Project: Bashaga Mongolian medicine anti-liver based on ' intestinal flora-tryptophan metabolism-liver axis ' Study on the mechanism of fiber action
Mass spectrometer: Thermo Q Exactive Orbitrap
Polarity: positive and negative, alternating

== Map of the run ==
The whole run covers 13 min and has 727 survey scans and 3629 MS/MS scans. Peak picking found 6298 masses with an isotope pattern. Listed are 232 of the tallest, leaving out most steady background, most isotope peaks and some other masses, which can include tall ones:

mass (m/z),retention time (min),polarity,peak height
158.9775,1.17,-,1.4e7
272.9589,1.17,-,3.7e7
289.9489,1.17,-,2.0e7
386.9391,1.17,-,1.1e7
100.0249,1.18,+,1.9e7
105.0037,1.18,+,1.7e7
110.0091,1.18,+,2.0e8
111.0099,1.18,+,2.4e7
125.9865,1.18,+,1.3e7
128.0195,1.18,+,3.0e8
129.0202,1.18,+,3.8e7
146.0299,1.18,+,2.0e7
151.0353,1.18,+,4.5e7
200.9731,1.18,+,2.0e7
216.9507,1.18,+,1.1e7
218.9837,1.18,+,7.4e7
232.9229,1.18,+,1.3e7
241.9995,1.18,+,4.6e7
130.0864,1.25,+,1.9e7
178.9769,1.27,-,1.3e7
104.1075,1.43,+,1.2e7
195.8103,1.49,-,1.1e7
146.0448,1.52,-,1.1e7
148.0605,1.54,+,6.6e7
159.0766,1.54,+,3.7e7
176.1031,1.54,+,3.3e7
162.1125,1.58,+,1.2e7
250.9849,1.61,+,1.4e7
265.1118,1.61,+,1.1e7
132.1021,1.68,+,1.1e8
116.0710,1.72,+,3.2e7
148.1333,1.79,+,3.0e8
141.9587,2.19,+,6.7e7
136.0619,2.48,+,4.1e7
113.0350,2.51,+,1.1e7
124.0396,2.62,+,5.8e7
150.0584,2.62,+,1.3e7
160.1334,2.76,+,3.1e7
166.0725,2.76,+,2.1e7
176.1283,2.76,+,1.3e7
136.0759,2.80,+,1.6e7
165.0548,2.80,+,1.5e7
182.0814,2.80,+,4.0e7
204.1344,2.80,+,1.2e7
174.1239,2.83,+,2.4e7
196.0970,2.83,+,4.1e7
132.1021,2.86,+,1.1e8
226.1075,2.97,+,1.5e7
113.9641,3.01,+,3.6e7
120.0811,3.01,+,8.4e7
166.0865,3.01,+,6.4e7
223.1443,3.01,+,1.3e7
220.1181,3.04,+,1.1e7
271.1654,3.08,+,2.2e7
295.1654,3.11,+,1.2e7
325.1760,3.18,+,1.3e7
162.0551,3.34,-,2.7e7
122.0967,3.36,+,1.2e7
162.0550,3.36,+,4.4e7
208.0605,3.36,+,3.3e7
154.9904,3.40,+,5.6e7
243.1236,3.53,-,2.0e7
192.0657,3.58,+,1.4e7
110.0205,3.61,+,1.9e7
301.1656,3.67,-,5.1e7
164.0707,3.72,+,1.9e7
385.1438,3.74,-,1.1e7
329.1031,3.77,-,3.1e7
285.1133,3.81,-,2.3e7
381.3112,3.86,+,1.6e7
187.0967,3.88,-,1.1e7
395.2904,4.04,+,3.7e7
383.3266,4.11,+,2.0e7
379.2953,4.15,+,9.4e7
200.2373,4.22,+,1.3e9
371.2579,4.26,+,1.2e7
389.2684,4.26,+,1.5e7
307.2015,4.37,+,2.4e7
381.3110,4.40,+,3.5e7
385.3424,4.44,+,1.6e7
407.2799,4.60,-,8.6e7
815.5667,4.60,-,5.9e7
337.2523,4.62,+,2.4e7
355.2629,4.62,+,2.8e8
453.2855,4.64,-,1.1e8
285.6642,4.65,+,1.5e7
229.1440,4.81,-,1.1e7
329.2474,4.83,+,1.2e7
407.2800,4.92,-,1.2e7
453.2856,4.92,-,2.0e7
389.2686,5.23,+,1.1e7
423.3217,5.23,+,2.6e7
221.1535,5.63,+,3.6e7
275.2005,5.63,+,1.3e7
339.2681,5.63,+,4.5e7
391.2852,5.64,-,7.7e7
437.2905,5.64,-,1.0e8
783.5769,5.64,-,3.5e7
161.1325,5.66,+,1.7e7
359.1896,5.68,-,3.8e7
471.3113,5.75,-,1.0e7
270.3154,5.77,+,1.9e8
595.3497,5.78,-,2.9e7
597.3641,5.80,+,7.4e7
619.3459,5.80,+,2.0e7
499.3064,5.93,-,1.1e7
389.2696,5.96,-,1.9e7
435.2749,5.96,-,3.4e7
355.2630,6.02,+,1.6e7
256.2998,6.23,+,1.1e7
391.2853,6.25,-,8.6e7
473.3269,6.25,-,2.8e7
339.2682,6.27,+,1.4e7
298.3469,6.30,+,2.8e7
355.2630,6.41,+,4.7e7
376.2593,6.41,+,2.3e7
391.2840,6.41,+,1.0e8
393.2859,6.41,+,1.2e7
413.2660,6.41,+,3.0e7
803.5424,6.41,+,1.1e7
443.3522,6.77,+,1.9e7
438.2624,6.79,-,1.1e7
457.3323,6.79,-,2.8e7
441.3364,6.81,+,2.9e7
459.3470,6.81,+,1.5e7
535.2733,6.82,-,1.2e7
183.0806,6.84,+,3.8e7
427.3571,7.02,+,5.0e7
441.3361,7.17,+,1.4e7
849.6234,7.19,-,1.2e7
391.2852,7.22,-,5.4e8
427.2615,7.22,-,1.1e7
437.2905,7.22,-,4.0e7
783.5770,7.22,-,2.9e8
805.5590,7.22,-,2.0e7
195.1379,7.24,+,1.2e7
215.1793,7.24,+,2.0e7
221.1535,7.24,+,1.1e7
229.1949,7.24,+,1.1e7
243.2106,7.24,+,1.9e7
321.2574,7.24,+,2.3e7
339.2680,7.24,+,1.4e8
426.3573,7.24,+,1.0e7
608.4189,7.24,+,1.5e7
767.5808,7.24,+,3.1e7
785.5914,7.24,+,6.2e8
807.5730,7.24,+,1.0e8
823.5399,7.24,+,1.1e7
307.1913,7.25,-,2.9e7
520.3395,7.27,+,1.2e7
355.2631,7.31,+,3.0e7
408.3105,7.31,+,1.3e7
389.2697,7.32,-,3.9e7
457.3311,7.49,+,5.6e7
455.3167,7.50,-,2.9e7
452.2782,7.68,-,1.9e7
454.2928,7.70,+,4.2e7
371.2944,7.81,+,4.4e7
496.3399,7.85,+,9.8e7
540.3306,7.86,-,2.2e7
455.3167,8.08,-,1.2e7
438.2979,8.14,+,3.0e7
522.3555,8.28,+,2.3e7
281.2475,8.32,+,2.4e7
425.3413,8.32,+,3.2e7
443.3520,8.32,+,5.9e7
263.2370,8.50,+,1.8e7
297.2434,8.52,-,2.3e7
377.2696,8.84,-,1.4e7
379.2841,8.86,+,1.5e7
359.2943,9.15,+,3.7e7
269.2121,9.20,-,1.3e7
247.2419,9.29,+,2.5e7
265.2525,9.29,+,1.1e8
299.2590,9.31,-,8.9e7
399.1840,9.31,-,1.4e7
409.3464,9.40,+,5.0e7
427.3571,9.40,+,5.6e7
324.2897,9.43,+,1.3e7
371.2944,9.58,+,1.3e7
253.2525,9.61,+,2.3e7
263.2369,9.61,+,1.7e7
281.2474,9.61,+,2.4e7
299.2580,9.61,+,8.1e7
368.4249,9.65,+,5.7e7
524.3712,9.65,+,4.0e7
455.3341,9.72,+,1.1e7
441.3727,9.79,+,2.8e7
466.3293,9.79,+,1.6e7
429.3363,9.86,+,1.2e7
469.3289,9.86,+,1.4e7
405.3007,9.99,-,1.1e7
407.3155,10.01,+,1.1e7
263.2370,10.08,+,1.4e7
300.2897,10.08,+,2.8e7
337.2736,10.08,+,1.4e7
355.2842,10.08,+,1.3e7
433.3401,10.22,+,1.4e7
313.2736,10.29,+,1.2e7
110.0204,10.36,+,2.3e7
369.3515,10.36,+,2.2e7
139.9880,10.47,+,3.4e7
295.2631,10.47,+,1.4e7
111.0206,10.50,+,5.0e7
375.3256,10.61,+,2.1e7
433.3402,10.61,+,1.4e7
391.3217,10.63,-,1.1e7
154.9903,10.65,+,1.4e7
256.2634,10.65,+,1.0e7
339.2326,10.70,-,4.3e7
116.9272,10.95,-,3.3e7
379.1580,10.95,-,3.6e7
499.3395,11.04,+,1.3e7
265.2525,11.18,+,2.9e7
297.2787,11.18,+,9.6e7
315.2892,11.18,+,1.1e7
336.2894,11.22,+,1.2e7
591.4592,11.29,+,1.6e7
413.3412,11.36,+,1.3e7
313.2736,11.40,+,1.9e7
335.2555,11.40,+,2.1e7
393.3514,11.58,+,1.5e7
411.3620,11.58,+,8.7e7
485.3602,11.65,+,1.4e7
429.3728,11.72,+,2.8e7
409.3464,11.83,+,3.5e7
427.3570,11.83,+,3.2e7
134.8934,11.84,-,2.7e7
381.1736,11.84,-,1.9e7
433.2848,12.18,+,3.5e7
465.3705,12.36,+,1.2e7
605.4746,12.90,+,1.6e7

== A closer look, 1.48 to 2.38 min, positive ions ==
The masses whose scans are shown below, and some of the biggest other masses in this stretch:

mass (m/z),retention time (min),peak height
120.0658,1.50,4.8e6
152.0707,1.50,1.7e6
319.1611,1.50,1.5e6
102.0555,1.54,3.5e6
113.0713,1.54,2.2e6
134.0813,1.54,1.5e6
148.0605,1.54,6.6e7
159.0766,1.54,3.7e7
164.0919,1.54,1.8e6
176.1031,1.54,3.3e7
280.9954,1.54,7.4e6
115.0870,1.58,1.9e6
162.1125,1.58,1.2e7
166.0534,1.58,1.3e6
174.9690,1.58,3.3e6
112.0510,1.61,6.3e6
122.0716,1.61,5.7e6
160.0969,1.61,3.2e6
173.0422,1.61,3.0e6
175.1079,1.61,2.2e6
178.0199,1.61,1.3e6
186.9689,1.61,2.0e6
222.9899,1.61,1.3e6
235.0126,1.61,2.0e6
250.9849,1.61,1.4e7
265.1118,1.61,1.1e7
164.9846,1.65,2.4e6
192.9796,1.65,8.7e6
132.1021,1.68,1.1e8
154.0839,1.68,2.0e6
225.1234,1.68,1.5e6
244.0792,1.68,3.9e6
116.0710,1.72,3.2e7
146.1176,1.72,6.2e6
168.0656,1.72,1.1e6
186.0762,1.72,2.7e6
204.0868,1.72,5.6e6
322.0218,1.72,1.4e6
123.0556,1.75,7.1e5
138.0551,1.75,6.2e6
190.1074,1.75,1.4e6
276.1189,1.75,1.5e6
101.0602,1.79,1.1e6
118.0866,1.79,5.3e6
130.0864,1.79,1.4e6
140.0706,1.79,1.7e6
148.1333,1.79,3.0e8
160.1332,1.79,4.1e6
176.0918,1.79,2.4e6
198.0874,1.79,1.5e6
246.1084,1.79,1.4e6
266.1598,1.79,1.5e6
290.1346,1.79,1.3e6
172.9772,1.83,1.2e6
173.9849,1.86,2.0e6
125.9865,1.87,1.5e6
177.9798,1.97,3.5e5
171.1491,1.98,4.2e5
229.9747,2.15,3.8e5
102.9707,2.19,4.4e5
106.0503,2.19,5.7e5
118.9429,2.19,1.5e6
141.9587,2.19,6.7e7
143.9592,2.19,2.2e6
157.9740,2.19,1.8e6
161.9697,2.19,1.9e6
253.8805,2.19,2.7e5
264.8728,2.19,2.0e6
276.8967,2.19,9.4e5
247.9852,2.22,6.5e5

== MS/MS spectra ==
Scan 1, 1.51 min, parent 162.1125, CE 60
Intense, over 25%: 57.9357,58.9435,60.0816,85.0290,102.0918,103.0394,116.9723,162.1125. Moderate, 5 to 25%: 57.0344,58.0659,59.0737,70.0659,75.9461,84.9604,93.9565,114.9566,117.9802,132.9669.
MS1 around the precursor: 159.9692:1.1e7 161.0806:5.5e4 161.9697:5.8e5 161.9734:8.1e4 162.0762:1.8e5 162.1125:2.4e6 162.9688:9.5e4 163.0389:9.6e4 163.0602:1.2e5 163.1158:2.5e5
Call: Ion formula C7H16NO3+; adduct and structure open.

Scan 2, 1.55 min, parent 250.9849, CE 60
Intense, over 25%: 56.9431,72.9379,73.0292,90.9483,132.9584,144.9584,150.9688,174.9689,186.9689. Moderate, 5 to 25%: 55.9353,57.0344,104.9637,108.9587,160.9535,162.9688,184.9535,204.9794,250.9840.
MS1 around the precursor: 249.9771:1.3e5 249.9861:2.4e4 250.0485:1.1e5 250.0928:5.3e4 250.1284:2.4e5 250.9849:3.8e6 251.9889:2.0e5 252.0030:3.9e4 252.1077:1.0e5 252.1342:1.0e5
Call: Likely inorganic or metal-containing ion. Estimated probability 0.80.

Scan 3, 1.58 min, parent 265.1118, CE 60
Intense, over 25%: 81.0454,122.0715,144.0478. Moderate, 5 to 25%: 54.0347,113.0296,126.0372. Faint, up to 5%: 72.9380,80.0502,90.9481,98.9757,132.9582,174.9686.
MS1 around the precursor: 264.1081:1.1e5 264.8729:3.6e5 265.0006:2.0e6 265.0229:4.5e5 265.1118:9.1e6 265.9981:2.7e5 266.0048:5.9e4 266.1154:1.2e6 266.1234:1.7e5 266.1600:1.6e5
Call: Putatively Thiamine (C12H17N4OS, [M]+): Cc1ncc(C[n+]2csc(CCO)c2C)c(=N)[nH]1. Belongs to Diazines.
Peak assignments: m/z 144.0478 C6H10NOS+ (loss of C6H7N3); m/z 126.0372 C6H8NS+ (loss of C6H9N3O); m/z 122.0715 C6H8N3+ (*Cc1cnc(C)[nH]c1=N); m/z 81.0454 C4H5N2+ (loss of C8H12N2OS); m/z 80.0502 C5H6N+ (loss of C7H11N3OS); m/z 54.0347 C3H4N+

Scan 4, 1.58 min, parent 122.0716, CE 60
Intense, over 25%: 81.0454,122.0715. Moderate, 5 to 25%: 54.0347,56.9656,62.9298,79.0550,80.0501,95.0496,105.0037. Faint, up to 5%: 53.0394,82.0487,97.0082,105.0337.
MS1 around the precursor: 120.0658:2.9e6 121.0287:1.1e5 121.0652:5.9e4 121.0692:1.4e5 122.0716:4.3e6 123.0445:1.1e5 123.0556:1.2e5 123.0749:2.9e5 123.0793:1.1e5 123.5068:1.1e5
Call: Comes out with scan 3, which has this ion among its fragments, so it may be a piece formed before the scan. From this scan alone: Ion formula C6H8N3+; adduct and structure open. Estimated probability 1.00.
Peak assignments: m/z 122.0715 C6H8N3+ precursor; m/z 81.0454 C4H5N2+ (loss of C2H3N); m/z 80.0501 C5H6N+ (loss of CH2N2); m/z 54.0347 C3H4N+ (loss of C3H4N2)

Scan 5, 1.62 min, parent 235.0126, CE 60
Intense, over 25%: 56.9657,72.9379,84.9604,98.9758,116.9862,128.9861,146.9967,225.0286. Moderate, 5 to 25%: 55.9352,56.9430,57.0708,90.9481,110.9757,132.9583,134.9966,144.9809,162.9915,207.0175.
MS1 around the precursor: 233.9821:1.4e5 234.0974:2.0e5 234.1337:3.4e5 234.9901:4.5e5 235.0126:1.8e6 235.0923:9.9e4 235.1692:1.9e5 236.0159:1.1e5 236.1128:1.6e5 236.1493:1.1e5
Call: Losses from the precursor: CO to 207.0175.

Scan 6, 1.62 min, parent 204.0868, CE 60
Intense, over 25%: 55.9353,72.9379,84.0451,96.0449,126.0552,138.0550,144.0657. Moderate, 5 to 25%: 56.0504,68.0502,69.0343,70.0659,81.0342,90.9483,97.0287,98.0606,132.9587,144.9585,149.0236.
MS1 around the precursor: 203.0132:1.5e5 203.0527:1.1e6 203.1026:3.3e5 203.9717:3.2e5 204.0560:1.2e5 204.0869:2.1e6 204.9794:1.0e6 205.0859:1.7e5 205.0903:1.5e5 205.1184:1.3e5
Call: Ion formula C8H14NO5+; adduct and structure open. Estimated probability 1.00.
Peak assignments: m/z 144.0657 C6H10NO3+ (loss of C2H4O2); m/z 138.0550 C7H8NO2+; m/z 126.0552 C6H8NO2+ (loss of C2H6O3); m/z 98.0606 C5H8NO+ (loss of C3H6O4); m/z 97.0287 C5H5O2+ (loss of C3H9NO3); m/z 96.0449 C5H6NO+ (loss of C3H8O4); m/z 84.0451 C4H6NO+ (loss of C4H8O4); m/z 81.0342 C5H5O+ (loss of C3H9NO4); m/z 70.0659 C4H8N+ (loss of C4H6O5); m/z 69.0343 C4H5O+ (loss of C4H9NO4); m/z 68.0502 C4H6N+ (loss of C4H8O5); m/z 56.0504 C3H6N+ (loss of C5H8O5)

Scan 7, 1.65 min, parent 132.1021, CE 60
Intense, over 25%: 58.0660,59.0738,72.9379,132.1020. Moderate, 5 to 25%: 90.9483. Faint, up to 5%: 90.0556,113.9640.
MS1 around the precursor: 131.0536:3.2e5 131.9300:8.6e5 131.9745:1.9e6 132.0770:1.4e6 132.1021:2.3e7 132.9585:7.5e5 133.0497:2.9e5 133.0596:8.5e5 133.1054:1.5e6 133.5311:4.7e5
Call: Ion formula C6H14NO2+; adduct and structure open. Estimated probability 1.00.
Ranked candidates: 0.38 Alanine betaine, CC(C(=O)[O-])[N+](C)(C)C as [M+H]+; 0.05 Beta-alanine betaine, C[N+](C)(C)CCC(=O)[O-] as [M+H]+; 0.05 (3-hydroxy-2-oxopropyl)-trimethylazanium, C[N+](C)(C)CC(=O)CO as [M]+; 0.04 (1-hydroxy-2-oxopropyl)-trimethylazanium, CC(=O)C(O)[N+](C)(C)C as [M]+; 0.48 not listed
Peak assignments: m/z 132.1020 C6H14NO2+ precursor; m/z 58.0660 C3H8N+ (loss of C3H6O2)

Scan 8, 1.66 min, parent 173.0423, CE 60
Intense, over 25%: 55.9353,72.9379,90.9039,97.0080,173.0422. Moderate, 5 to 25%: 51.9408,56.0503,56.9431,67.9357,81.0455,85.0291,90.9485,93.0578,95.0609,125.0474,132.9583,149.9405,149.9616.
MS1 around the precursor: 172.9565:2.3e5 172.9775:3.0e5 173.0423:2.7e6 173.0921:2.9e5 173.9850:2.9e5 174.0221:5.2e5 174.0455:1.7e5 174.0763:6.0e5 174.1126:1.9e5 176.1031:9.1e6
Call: Small ions: 81.0455 C4H5N2+.

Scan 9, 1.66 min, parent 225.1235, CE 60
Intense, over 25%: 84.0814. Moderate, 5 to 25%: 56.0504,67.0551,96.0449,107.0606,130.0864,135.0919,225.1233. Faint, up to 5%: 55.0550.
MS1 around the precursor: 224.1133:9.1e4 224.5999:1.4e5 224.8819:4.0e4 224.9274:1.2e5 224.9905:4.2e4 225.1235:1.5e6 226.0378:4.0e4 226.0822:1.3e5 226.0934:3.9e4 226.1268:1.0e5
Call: Ion formula C11H17N2O3+; adduct and structure open. Estimated probability 1.00. Class: Carboxylic acids and derivatives.
Ranked candidates: 0.22 2-amino-6-(3-hydroxypyridin-1-ium-1-yl)hexanoic acid, NC(CCCC[n+]1cccc(O)c1)C(=O)O as [M]+; 0.06 NC(CCCCn1ccc(=O)cc1)C(=O)O as [M+H]+ (in silico); 0.72 not listed
Peak assignments: m/z 225.1233 C11H17N2O3+ precursor; m/z 135.0919 C8H11N2+ (loss of C3H6O3); m/z 130.0864 C6H12NO2+ (loss of C5H5NO); m/z 107.0606 C6H7N2+ (loss of C5H10O3); m/z 96.0449 C5H6NO+ (loss of C6H11NO2); m/z 84.0814 C5H10N+ (loss of C6H7NO3); m/z 67.0551 C5H7+ (loss of C6H10N2O3); m/z 56.0504 C3H6N+ (loss of C8H11NO3)

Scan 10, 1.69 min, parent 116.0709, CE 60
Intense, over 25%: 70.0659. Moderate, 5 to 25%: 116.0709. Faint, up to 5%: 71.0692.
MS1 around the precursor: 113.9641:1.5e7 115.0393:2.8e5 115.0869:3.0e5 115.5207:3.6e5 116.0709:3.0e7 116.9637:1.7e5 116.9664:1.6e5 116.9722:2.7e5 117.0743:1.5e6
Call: Ion formula C5H10NO2+; adduct and structure open. Estimated probability 1.00. Class: Carboxylic acids and derivatives.
Ranked candidates for C5H9NO2 [M+H]+: 0.32 Proline, O=C(O)C1CCCN1; 0.03 Allylglycine, C=CCC(N)C(=O)O; 0.65 not listed
Peak assignments: m/z 116.0709 C5H10NO2+ precursor; m/z 70.0659 C4H8N+ (loss of CH2O2)

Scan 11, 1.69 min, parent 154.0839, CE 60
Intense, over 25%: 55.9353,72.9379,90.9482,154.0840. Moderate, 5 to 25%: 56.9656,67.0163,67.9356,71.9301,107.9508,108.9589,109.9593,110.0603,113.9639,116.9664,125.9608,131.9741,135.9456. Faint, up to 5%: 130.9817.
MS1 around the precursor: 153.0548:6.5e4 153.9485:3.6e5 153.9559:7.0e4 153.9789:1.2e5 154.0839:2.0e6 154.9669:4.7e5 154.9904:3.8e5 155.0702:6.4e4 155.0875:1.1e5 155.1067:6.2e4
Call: Ion formula C6H13NNaO2+; adduct and structure open. This ion alone may not settle the call. Some main peaks are unassigned, so the spectrum may be mixed.

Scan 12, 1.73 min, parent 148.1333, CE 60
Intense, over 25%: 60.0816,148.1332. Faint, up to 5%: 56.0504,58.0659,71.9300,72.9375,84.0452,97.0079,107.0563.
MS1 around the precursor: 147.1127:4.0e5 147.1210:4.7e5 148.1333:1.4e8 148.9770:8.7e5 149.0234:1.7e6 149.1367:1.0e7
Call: Ion formula C7H18NO2+; adduct and structure open. Estimated probability 1.00.
Ranked candidates for C7H18NO2 [M]+: 0.14 2-(2-hydroxyethoxy)ethyl-trimethylazanium, C[N+](C)(C)CCOCCO; 0.07 2,4-dihydroxybutyl(trimethyl)azanium, C[N+](C)(C)CC(O)CCO; 0.07 CC(O)C(O)C[N+](C)(C)C (in silico); 0.72 not listed
Peak assignments: m/z 148.1332 C7H18NO2+ precursor; m/z 60.0816 C3H10N+ (loss of C4H8O2); m/z 58.0659 C3H8N+ (loss of C4H10O2); m/z 56.0504 C3H6N+

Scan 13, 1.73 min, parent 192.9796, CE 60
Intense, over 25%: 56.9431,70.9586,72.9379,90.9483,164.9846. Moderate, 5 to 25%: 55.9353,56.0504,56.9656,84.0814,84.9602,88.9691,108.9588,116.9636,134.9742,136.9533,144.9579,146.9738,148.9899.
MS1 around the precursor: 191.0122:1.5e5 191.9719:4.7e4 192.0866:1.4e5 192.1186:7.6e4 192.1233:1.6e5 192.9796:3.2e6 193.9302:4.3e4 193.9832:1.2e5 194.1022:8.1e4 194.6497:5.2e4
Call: Likely inorganic or metal-containing ion. Estimated probability 0.80.

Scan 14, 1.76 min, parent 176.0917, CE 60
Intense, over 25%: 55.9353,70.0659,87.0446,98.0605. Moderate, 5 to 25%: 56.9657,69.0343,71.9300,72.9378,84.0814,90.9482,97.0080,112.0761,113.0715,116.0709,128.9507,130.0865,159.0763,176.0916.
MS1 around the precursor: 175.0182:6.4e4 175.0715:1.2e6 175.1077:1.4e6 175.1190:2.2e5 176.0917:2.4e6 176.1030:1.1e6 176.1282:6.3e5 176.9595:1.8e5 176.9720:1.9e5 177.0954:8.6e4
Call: Ion C7H14NO4+, likely [M+H]+ of C7H13NO4; structure open. Estimated probability 0.96. Class: Carboxylic acids and derivatives.
Ranked candidates for C7H13NO4 [M+H]+: 0.39 Spermidic acid, O=C(O)CCCNCCC(=O)O; 0.61 not listed
Peak assignments: m/z 176.0916 C7H14NO4+ precursor; m/z 130.0865 C6H12NO2+ (loss of CH2O2); m/z 116.0709 C5H10NO2+ (loss of C2H4O2); m/z 112.0761 C6H10NO+ (loss of CH2O2 + H2O); m/z 98.0605 C5H8NO+ (loss of C2H6O3); m/z 87.0446 C4H7O2+ (loss of C3H7NO2); m/z 84.0814 C5H10N+ (loss of C2H4O4); m/z 70.0659 C4H8N+ (loss of C3H6O4); m/z 69.0343 C4H5O+ (loss of C3H9NO3)

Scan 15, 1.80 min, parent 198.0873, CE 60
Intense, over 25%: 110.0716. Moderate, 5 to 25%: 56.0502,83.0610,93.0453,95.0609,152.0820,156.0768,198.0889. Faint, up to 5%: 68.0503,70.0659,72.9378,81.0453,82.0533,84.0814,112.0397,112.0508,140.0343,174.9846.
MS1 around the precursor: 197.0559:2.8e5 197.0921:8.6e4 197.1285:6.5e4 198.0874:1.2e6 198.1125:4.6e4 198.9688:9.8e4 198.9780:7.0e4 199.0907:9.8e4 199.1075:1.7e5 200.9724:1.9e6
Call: Level 2: N-Acetylhistidine | C8H11N3O3 | [M+H]+ | CC(=O)NC(Cc1c[nH]cn1)C(=O)O No standard was run, so an isomer is possible.
Peak assignments: m/z 198.0889 C8H12N3O3+ precursor; m/z 156.0768 C6H10N3O2+ (loss of C2H2O); m/z 152.0820 C7H10N3O+ (loss of CH2O2); m/z 110.0716 C5H8N3+ histidine immonium; m/z 95.0609 C5H7N2+ (loss of C3H5NO3); m/z 93.0453 C5H5N2+ (loss of C3H7NO3); m/z 83.0610 C4H7N2+ (*Cc1c[nH]cn1); m/z 81.0453 C4H5N2+ (*Cc1c[nH]cn1); m/z 68.0503 C4H6N+ (loss of C4H6N2O3); m/z 56.0502 C3H6N+ (loss of C5H6N2O3)

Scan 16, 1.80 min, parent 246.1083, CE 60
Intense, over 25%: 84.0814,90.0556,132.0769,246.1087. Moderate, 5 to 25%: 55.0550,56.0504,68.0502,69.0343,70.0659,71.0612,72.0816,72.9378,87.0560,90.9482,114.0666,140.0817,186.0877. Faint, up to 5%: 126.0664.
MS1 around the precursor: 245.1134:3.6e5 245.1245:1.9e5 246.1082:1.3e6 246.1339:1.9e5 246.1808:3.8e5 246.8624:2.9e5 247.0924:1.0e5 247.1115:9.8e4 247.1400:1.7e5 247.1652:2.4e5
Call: Formula only (level 4): C9H15N3O5, [M+H]+.
Peak assignments: m/z 246.1087 C9H16N3O5+ precursor; m/z 186.0877 C7H12N3O3+ (loss of C2H4O2); m/z 140.0817 C6H10N3O+ (loss of C3H6O4); m/z 132.0769 C4H10N3O2+ (loss of C5H6O3); m/z 126.0664 C5H8N3O+ (loss of C4H8O4); m/z 114.0666 C4H8N3O+ (loss of C5H8O4); m/z 90.0556 C3H8NO2+ (loss of C6H8N2O3); m/z 87.0560 C3H7N2O+ (loss of C6H9NO4); m/z 84.0814 C5H10N+ (loss of C4H6N2O5); m/z 72.0816 C4H10N+ (loss of C5H6N2O5); m/z 71.0612 C3H7N2+ (loss of C6H9NO5); m/z 70.0659 C4H8N+ (loss of C5H8N2O5); m/z 69.0343 C4H5O+ (loss of C5H11N3O4); m/z 68.0502 C4H6N+ (loss of C5H10N2O5); m/z 56.0504 C3H6N+ (loss of C6H10N2O5); m/z 55.0550 C4H7+ (loss of C5H9N3O5)

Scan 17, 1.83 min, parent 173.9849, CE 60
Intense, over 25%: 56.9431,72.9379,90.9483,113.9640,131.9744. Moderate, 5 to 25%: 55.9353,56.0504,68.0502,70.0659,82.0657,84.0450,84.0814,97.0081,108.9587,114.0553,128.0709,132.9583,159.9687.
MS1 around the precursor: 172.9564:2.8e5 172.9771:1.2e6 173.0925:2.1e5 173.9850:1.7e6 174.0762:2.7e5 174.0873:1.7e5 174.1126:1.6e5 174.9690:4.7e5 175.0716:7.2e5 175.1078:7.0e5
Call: Likely inorganic or metal-containing ion. Estimated probability 0.80.

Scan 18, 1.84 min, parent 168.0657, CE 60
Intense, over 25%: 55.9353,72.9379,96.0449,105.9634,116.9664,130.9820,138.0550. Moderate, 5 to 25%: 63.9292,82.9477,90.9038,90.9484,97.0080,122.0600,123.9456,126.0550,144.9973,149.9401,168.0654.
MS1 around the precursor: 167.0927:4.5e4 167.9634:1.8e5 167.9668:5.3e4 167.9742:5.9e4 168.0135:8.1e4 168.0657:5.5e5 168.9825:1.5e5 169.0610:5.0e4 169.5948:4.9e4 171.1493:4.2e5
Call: This mass peaks at the same time as that of scan 6, and together they fit one molecule, C8H13NO5, as [M+H]+ there and [M+H-2H2O]+ here. That would make the ion C8H10NO3+.

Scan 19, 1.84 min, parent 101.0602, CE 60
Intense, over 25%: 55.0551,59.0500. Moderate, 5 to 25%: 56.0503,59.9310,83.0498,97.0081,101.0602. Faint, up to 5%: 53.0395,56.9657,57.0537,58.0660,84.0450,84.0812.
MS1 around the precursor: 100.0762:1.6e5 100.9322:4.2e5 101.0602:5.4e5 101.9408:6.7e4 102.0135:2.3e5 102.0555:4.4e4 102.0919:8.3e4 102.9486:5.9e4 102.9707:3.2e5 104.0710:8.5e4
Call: Losses from the precursor: H2O to 83.0498, C2H2O to 59.0500, CH2O2 to 55.0551. Small ions: 83.0498 C5H7O+.

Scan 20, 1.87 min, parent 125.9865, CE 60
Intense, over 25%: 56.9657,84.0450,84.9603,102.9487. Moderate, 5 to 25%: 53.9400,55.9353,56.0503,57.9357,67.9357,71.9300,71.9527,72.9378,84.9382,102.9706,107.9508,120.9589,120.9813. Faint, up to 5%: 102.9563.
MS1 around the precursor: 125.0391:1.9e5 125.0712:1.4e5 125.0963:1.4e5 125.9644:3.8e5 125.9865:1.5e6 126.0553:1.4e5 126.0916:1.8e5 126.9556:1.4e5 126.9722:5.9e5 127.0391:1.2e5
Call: Likely inorganic or metal-containing ion. Estimated probability 0.65.

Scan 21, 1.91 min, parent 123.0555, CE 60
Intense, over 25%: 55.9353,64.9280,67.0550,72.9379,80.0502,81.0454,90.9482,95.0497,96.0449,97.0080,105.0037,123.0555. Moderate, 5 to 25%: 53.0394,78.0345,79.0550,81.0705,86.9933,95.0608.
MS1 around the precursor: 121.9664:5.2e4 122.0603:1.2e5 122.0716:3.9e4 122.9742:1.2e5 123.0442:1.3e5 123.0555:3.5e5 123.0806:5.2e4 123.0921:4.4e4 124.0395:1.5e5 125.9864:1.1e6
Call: Ion formula C6H7N2O+; adduct and structure open. The spectrum may be mixed.

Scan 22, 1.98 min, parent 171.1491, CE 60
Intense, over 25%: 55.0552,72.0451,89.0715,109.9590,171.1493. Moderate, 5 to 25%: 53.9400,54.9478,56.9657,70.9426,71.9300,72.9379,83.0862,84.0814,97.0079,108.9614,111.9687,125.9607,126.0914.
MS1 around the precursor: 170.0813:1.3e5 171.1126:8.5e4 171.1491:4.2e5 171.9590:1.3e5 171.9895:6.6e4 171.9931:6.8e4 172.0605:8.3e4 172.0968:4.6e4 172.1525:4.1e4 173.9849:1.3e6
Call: Ion C9H19N2O+, likely [M+H]+ of C9H18N2O; structure open. Estimated probability 0.77.
Peak assignments: m/z 171.1493 C9H19N2O+ precursor; m/z 126.0914 C7H12NO+ (loss of C2H7N); m/z 89.0715 C3H9N2O+ (loss of C6H10); m/z 84.0814 C5H10N+ (loss of C4H9NO); m/z 83.0862 C6H11+ (loss of C3H8N2O); m/z 72.0451 C3H6NO+ (loss of C6H13N); m/z 55.0552 C4H7+ (loss of C5H12N2O)

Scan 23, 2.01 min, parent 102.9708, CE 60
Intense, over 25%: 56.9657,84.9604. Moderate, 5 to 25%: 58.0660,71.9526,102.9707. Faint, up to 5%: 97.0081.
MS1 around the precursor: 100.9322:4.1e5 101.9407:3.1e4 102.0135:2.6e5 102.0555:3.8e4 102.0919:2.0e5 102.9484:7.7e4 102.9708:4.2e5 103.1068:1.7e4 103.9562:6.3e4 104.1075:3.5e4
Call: Likely inorganic or metal-containing ion. Estimated probability 0.80.

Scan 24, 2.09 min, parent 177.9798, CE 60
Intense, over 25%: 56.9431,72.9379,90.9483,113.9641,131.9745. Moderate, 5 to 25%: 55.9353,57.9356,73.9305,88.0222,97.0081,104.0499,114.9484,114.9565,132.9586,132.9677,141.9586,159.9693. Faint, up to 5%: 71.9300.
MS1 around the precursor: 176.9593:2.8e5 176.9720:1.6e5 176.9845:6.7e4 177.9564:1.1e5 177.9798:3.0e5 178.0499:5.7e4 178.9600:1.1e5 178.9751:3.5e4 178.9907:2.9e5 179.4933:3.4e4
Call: Likely inorganic or metal-containing ion. Estimated probability 0.80.

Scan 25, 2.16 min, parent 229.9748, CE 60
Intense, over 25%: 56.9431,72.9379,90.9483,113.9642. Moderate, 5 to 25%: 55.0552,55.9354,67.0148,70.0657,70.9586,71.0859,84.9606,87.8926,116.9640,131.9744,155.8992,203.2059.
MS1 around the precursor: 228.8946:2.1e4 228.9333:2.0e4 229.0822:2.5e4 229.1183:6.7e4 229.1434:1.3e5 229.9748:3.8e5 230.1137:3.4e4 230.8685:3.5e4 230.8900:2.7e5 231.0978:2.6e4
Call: Likely inorganic or metal-containing ion. Estimated probability 0.80.

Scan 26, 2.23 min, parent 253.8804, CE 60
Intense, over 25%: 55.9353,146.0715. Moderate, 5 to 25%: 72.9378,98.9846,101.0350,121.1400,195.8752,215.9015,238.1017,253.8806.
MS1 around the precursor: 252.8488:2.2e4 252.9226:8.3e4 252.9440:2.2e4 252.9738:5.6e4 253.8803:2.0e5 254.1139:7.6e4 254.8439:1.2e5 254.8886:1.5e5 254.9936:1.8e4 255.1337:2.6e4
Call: Likely inorganic or metal-containing ion. Estimated probability 0.80.

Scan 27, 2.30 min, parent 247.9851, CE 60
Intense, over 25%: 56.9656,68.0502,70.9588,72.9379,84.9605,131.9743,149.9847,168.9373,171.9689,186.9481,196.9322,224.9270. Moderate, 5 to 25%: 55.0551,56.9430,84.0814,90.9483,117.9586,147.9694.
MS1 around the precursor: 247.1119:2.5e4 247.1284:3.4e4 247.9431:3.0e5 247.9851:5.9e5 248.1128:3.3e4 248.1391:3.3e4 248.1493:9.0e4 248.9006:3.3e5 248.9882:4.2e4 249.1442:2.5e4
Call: Likely inorganic or metal-containing ion. Estimated probability 0.80.

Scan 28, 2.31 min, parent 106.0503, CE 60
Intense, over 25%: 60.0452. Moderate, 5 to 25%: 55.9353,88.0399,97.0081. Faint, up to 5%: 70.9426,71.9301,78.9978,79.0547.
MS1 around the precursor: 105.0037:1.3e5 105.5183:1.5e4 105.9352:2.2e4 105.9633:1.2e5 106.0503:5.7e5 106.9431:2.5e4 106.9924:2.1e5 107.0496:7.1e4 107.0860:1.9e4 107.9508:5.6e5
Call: Likely SERINE, NC(CO)C(=O)O (C3H7NO3, [M+H]+). Estimated probability 0.84.
Ranked candidates for C3H7NO3 [M+H]+: 0.84 SERINE, NC(CO)C(=O)O; 0.16 not listed
Peak assignments: m/z 88.0399 C3H6NO2+ (loss of H2O); m/z 60.0452 C2H6NO+ (loss of CH2O2)

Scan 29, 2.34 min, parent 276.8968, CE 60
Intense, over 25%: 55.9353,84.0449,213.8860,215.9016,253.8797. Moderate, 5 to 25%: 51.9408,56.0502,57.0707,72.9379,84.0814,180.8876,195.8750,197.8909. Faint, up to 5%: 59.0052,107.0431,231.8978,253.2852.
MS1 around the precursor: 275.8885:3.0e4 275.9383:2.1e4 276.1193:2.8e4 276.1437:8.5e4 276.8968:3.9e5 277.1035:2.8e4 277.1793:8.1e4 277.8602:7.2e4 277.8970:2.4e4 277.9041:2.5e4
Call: Likely inorganic or metal-containing ion. Estimated probability 0.80.

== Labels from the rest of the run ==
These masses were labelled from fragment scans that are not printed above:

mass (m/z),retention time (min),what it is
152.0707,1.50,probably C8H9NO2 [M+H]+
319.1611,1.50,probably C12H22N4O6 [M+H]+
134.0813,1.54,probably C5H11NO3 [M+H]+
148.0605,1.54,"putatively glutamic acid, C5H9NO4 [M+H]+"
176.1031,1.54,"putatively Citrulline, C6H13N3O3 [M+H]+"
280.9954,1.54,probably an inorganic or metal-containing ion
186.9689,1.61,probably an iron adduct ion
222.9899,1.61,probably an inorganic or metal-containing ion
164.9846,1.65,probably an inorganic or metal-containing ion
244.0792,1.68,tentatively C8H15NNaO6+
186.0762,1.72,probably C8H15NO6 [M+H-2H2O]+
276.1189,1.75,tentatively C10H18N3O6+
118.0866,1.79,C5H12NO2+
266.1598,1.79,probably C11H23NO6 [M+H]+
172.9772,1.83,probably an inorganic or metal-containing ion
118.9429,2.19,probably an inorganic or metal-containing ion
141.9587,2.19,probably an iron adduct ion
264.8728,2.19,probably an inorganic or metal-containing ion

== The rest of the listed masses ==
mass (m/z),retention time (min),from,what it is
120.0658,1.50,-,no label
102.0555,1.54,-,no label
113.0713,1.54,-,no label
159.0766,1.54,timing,probably [M+H-NH3]+ of the molecule that gives 176.1031 (putatively Citrulline)
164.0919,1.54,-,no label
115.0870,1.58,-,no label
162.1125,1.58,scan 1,probably C7H16NO3+
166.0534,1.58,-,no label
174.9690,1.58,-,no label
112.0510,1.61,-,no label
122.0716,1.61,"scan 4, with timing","C6H8N3+, probably an in-source fragment of the molecule that gives 265.1118 (putatively Thiamine)"
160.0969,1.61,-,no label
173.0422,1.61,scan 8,no label
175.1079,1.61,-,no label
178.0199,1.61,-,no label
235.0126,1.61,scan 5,no label
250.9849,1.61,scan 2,probably an inorganic or metal-containing ion
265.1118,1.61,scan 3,"putatively Thiamine, C12H17N4OS [M]+"
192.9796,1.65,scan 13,probably an inorganic or metal-containing ion
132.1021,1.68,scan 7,C6H14NO2+
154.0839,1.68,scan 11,probably C6H13NNaO2+ (the spectrum may be mixed)
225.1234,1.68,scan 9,C11H17N2O3+
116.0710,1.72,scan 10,C5H10NO2+
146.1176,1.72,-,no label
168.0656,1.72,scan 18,probably C8H10NO3+ (the spectrum may be mixed)
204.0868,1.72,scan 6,C8H14NO5+
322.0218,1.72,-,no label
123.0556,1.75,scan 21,probably C6H7N2O+ (the spectrum may be mixed)
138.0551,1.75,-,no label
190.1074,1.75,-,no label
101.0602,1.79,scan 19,no label
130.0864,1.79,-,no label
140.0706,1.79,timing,probably [M+H-2H2O]+ of the molecule that gives 176.0918 (C7H13NO4)
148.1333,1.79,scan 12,C7H18NO2+
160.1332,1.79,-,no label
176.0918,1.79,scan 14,probably C7H13NO4 [M+H]+
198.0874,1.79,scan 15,"putatively N-Acetylhistidine, C8H11N3O3 [M+H]+"
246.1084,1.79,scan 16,probably C9H15N3O5 [M+H]+
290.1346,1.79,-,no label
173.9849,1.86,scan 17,probably an inorganic or metal-containing ion
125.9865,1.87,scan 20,probably an inorganic or metal-containing ion
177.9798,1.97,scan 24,probably an inorganic or metal-containing ion
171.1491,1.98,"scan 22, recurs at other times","probably C9H18N2O [M+H]+ (perhaps background, or a peak's tail)"
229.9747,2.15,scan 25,probably an inorganic or metal-containing ion
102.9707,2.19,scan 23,probably an inorganic or metal-containing ion
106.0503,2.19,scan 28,"likely SERINE, C3H7NO3 [M+H]+"
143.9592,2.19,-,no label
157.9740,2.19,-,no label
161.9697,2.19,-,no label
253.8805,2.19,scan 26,probably an inorganic or metal-containing ion
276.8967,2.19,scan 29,probably an inorganic or metal-containing ion
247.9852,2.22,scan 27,probably an inorganic or metal-containing ion

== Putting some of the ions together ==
- At 1.54 min, 2 masses probably come from one molecule, putatively Citrulline (C6H13N3O3): 176.1031 [M+H]+ and 159.0766 [M+H-NH3]+.
- At 1.61 min, 2 masses probably come from one molecule, putatively Thiamine (C12H17N4OS): 265.1118 [M]+ and 122.0716 fragment.
- At 1.79 min, 2 masses probably come from one molecule, C7H13NO4: 176.0918 [M+H]+ and 140.0706 [M+H-2H2O]+.